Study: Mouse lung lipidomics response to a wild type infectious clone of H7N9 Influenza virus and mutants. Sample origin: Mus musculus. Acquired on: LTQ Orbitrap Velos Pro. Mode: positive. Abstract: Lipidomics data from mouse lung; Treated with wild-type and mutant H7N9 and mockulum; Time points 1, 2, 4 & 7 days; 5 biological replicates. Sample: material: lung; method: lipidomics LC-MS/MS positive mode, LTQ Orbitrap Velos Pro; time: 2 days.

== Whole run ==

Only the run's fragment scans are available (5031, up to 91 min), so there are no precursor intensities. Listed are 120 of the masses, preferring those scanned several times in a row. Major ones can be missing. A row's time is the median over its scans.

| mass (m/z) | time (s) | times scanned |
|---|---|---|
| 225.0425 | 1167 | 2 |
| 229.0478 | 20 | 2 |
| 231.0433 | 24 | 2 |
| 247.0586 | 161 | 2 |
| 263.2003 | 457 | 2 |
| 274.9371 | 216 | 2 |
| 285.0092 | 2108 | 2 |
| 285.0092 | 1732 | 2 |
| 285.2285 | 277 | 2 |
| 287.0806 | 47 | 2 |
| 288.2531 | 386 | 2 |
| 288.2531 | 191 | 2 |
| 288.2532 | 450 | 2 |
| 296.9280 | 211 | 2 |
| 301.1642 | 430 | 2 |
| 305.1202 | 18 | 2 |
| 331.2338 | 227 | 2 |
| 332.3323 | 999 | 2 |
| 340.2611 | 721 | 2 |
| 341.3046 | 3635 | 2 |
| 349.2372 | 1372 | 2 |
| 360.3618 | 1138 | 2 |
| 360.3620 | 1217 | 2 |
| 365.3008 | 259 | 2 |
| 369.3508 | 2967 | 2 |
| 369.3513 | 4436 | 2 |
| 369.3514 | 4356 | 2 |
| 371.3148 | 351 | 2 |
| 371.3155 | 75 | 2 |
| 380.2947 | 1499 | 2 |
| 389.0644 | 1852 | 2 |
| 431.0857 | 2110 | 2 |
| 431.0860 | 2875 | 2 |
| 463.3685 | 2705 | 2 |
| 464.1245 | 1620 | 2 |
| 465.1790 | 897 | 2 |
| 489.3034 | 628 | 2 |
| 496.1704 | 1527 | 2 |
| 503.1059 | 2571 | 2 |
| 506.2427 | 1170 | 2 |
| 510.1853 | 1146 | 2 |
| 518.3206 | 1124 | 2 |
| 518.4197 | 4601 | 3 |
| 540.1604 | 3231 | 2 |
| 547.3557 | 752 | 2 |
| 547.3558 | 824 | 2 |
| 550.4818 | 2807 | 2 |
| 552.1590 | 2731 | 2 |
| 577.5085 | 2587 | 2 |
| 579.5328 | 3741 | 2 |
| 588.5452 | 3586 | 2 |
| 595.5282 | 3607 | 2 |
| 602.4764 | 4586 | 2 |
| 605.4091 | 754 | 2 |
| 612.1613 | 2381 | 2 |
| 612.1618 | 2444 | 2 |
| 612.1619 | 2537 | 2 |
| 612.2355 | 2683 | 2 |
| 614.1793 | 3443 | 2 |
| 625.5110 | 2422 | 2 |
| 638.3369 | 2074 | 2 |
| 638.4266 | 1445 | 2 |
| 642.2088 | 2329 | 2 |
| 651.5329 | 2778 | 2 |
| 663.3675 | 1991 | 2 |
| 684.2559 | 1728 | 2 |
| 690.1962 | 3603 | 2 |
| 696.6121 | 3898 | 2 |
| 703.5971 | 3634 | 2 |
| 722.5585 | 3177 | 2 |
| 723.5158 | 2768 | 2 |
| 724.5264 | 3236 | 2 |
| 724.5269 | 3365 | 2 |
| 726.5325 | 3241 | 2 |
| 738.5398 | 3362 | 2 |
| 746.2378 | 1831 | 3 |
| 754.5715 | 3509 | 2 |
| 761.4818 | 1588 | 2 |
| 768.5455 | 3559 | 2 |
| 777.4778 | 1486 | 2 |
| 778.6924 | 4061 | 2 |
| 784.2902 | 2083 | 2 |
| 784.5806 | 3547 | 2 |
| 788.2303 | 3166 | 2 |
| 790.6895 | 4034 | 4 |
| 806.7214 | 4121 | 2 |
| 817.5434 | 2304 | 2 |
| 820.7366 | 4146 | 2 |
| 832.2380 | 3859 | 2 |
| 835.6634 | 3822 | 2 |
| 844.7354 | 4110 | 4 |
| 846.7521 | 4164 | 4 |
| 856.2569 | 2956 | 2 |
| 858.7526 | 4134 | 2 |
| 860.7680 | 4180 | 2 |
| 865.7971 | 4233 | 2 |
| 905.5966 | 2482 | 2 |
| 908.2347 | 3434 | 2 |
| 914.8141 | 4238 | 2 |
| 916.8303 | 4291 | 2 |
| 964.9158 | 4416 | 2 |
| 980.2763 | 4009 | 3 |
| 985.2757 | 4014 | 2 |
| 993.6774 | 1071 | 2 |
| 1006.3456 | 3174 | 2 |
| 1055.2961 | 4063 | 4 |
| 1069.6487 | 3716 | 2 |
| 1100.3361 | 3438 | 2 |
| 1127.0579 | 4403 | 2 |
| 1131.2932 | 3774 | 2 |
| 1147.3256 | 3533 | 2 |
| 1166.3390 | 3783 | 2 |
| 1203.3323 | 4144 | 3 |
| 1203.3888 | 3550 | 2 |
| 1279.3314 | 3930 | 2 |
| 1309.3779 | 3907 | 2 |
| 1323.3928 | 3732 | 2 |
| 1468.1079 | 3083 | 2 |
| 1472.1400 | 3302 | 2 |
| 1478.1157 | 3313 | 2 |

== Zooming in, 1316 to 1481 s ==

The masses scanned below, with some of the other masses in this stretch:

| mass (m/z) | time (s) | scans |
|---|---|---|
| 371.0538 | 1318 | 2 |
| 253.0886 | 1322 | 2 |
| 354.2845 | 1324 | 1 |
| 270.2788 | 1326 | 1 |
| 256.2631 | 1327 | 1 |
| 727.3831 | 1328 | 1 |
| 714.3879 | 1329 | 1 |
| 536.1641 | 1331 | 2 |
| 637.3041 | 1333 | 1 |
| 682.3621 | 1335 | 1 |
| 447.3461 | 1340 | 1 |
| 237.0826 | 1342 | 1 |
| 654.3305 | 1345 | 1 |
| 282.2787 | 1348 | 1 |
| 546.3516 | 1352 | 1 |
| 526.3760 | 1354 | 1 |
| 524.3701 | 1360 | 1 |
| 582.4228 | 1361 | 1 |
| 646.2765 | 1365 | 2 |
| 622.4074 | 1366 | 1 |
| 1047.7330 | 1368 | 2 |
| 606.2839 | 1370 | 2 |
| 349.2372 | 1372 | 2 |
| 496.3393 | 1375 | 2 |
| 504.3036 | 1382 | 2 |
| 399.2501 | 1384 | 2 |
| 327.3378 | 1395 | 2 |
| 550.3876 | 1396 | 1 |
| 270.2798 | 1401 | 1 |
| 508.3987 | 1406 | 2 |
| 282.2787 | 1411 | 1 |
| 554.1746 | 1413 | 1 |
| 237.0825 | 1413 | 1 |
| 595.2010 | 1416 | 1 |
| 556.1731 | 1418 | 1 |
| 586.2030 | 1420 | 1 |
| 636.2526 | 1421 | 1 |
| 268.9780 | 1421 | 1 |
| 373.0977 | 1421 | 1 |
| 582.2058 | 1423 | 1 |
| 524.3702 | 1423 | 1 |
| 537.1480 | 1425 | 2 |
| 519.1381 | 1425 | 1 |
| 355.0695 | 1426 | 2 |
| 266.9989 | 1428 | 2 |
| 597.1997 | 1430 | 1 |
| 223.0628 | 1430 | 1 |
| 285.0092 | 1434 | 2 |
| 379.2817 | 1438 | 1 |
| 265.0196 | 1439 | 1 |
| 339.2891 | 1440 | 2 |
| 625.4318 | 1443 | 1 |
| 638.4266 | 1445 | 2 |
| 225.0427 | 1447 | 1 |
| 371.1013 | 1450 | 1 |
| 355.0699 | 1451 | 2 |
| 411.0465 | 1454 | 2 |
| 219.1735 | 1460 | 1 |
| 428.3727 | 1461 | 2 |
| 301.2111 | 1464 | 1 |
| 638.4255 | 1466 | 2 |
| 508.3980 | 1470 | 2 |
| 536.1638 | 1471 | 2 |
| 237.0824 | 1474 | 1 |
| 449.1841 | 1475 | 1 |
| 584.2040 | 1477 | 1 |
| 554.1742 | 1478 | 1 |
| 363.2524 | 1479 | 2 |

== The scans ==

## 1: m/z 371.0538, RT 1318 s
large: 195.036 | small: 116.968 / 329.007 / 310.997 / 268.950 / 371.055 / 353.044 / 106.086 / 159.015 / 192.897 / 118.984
Reads as metal adduct ion.

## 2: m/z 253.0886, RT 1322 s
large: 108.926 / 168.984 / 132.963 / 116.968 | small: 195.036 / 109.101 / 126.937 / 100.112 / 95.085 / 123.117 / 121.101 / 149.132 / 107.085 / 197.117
By mass alone: 149.132 C11H17+, 123.117 C9H15+, 121.101 C9H13+, 109.101 C8H13+, 107.085 C8H11+, 95.085 C7H11+.

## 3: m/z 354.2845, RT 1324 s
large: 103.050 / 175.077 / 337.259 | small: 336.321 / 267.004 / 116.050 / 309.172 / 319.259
Precursor loses NH3 to 337.259. By mass alone: 116.050 C8H6N+, 103.050 C3H7N2O2+.

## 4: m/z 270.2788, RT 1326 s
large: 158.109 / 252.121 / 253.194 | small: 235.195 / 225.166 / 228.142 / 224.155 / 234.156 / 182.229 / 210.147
Best ion formula, uncertain: C17H36NO+. Some main peaks are unassigned, so the spectrum may be mixed.

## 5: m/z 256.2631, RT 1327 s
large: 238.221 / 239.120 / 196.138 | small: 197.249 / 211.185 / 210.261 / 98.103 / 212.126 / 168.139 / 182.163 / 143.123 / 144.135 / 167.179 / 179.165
Best ion formula, uncertain: C16H34NO+. This scan alone may not settle the call. Some main peaks are unassigned, so the spectrum may be mixed.

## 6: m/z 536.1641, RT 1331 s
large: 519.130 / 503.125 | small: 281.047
Reads as siloxane background ion. This scan alone may not settle the call.

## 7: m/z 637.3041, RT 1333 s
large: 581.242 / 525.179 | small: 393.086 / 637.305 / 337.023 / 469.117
Precursor loses C4H8 to 581.242. Ranked ion formulas (unconfirmed): C27H50NaO15+, score 0.36.

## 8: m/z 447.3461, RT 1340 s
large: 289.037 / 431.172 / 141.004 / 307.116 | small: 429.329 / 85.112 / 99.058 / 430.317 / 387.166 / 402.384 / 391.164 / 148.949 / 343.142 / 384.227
Best ion formula, uncertain: C28H47O4+. This scan alone may not settle the call. Some main peaks are unassigned, so the spectrum may be mixed.

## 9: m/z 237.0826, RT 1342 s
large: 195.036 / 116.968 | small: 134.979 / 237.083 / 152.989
Reads as inorganic or metal-containing ion.

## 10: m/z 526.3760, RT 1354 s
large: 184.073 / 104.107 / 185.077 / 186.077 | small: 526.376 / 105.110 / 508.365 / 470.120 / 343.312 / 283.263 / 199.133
The ion is C26H55NO7P+. The selected precursor is its M+2 isotope peak.

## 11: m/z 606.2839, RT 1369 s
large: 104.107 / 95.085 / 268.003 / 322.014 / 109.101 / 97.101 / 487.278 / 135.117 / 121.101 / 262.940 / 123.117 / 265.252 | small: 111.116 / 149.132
By mass alone: 149.132 C11H17+, 135.117 C10H15+, 123.117 C9H15+, 121.101 C9H13+, 111.116 C8H15+, 109.101 C8H13+, 104.107 C5H14NO+, 97.101 C7H13+, 95.085 C7H11+.

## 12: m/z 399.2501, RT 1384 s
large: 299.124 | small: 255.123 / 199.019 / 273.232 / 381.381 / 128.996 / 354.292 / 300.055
The ion is C18H40O7P+. This scan alone may not settle the call.

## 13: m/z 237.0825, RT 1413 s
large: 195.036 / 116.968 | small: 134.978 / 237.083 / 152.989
Reads as inorganic or metal-containing ion.

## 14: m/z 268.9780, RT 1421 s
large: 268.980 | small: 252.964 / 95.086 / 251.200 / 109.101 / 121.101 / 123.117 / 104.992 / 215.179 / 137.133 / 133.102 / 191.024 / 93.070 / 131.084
Not annotated.

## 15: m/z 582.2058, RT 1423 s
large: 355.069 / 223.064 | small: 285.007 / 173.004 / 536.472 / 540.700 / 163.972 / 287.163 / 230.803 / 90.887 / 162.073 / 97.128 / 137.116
Reads as siloxane background ion.

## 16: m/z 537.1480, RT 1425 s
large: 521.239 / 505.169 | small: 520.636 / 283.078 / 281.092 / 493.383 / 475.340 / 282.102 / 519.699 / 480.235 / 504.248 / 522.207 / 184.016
Reads as siloxane background ion. This scan alone may not settle the call.

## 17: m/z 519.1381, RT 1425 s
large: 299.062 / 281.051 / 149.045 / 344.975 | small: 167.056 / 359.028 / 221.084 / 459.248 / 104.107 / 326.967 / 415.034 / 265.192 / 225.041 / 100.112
By mass alone: 104.107 C5H14NO+, 100.112 C6H14N+.

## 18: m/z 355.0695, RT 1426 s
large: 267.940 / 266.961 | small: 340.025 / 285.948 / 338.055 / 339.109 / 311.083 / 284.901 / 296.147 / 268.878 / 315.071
Reads as siloxane background ion. This scan alone may not settle the call.

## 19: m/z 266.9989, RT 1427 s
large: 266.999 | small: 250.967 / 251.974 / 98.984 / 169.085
Reads as inorganic or metal-containing ion.

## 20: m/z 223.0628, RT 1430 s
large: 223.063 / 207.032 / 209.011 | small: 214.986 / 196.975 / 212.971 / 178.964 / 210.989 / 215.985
Reads as siloxane background ion.

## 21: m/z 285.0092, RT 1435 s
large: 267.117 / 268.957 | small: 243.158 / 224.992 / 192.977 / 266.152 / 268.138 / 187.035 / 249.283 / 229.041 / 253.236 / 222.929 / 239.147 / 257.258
Reads as inorganic or metal-containing ion. This scan alone may not settle the call.

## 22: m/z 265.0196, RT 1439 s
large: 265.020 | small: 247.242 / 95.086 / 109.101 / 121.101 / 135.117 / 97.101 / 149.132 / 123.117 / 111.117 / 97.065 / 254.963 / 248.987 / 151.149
No annotation.

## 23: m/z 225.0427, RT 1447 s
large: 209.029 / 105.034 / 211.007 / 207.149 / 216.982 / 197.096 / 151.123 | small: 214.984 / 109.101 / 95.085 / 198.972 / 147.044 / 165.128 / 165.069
Not annotated.

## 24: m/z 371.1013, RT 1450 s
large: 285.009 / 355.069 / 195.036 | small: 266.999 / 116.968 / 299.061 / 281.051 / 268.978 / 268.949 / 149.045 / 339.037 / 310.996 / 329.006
Reads as siloxane background ion.

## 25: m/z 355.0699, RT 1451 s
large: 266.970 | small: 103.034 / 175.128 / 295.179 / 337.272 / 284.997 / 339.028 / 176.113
Reads as siloxane background ion. This scan alone may not settle the call.

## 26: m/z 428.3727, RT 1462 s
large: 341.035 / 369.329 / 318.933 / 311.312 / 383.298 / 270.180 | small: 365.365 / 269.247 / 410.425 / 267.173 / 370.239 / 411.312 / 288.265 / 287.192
Best ion formula, uncertain: C25H50NO4+. Some main peaks are unassigned, so the spectrum may be mixed.

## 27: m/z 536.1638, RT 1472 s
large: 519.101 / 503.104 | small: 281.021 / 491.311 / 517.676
Reads as siloxane background ion. This scan alone may not settle the call.

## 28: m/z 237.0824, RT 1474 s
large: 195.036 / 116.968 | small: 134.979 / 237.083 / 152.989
Reads as inorganic or metal-containing ion.

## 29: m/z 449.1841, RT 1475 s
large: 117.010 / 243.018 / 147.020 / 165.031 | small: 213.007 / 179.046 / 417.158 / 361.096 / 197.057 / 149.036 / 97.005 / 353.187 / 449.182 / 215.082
Best ion formula, uncertain: C20H35O7P2+.
Peak formulas, by exact mass: 97.005 CH6O3P+; 147.020 C5H8O3P+; 149.036 C5H10O3P+; 165.031 C5H10O4P+; 179.046 C6H12O4P+; 213.007 C5H11O5P2+; 215.082 C10H16O3P+; 243.018 C6H13O6P2+; 353.187 C19H30O4P+; 361.096 C15H23O6P2+; 417.158 C19H31O6P2+; 449.182 C20H35O7P2+ (precursor)

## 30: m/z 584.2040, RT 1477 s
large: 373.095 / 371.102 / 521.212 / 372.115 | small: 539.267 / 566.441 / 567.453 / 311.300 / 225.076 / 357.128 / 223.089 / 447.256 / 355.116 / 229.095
Ranked ion formulas (unconfirmed): C29H34N3O8S+, score 0.08.

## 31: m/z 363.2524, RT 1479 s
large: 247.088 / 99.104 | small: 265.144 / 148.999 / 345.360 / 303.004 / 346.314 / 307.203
The ion is C22H35O4+. This scan alone may not settle the call. Some main peaks are unassigned, so the spectrum may be mixed.

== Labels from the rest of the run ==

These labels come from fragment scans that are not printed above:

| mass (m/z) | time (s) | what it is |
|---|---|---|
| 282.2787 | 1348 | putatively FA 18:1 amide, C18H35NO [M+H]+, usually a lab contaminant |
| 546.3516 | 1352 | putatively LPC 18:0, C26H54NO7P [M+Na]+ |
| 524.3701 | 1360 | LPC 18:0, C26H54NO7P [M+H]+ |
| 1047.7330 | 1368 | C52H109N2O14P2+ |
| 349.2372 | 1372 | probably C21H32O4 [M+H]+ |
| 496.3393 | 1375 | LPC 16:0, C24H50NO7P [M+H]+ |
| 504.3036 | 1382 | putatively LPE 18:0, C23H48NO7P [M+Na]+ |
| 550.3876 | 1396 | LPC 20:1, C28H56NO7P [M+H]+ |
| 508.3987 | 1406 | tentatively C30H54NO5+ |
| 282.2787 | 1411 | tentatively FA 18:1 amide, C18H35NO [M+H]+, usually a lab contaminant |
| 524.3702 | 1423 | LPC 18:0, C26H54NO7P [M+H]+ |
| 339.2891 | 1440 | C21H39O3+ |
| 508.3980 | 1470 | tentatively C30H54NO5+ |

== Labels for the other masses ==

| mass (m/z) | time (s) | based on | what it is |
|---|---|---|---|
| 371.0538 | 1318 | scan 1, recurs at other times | probably a metal adduct ion (perhaps background, or a peak's tail) |
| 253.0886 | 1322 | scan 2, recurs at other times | unknown (perhaps background, or a peak's tail) |
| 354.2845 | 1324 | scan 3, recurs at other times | unknown (perhaps background, or a peak's tail) |
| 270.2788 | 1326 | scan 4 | tentatively C17H36NO+ (the spectrum may be mixed) |
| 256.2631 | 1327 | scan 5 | tentatively C16H34NO+ (the spectrum may be mixed) |
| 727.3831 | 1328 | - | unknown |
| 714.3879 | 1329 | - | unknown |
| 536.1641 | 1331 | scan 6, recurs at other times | probably a siloxane background ion (perhaps background, or a peak's tail) |
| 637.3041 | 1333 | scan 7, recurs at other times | unknown (perhaps background, or a peak's tail) |
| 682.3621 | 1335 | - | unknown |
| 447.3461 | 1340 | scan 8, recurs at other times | tentatively C28H47O4+ (the spectrum may be mixed) (perhaps background, or a peak's tail) |
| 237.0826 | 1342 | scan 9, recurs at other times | probably an inorganic or metal-containing ion (perhaps background, or a peak's tail) |
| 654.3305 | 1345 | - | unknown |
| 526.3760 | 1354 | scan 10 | perhaps an isotope peak of C26H55NO7P+ |
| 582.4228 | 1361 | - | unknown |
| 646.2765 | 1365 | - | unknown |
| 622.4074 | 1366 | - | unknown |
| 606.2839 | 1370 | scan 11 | unknown |
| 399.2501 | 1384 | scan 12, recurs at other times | probably C18H40O7P+ (perhaps background, or a peak's tail) |
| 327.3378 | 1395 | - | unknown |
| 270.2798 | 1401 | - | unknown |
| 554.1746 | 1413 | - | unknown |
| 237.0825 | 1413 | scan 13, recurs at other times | probably an inorganic or metal-containing ion (perhaps background, or a peak's tail) |
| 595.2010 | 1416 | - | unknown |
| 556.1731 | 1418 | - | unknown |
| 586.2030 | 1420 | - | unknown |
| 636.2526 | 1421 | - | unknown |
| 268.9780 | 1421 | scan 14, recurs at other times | unknown (perhaps background, or a peak's tail) |
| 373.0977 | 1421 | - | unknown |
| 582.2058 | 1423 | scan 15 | probably a siloxane background ion |
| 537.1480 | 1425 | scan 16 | probably a siloxane background ion |
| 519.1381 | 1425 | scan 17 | unknown |
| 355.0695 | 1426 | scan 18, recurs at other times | probably a siloxane background ion (perhaps background, or a peak's tail) |
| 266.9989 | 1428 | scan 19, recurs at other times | probably an inorganic or metal-containing ion (perhaps background, or a peak's tail) |
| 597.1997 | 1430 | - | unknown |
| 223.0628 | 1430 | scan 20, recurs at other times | probably a siloxane background ion (perhaps background, or a peak's tail) |
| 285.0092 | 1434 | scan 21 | probably an inorganic or metal-containing ion |
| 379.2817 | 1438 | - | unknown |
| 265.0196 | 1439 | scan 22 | unknown |
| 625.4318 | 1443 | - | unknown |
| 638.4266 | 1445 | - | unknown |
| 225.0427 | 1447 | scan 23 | unknown |
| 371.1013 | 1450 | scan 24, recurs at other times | probably a siloxane background ion (perhaps background, or a peak's tail) |
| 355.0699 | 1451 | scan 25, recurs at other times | probably a siloxane background ion (perhaps background, or a peak's tail) |
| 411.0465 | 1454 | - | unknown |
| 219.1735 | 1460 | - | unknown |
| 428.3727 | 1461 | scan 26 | tentatively C25H50NO4+ (the spectrum may be mixed) |
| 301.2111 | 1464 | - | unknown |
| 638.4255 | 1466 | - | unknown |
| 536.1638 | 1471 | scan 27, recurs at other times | probably a siloxane background ion (perhaps background, or a peak's tail) |
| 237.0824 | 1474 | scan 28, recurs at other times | probably an inorganic or metal-containing ion (perhaps background, or a peak's tail) |
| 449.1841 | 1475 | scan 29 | tentatively C20H35O7P2+ |
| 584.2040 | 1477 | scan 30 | unknown |
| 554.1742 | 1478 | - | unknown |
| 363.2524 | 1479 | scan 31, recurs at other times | probably C22H35O4+ (the spectrum may be mixed) (perhaps background, or a peak's tail) |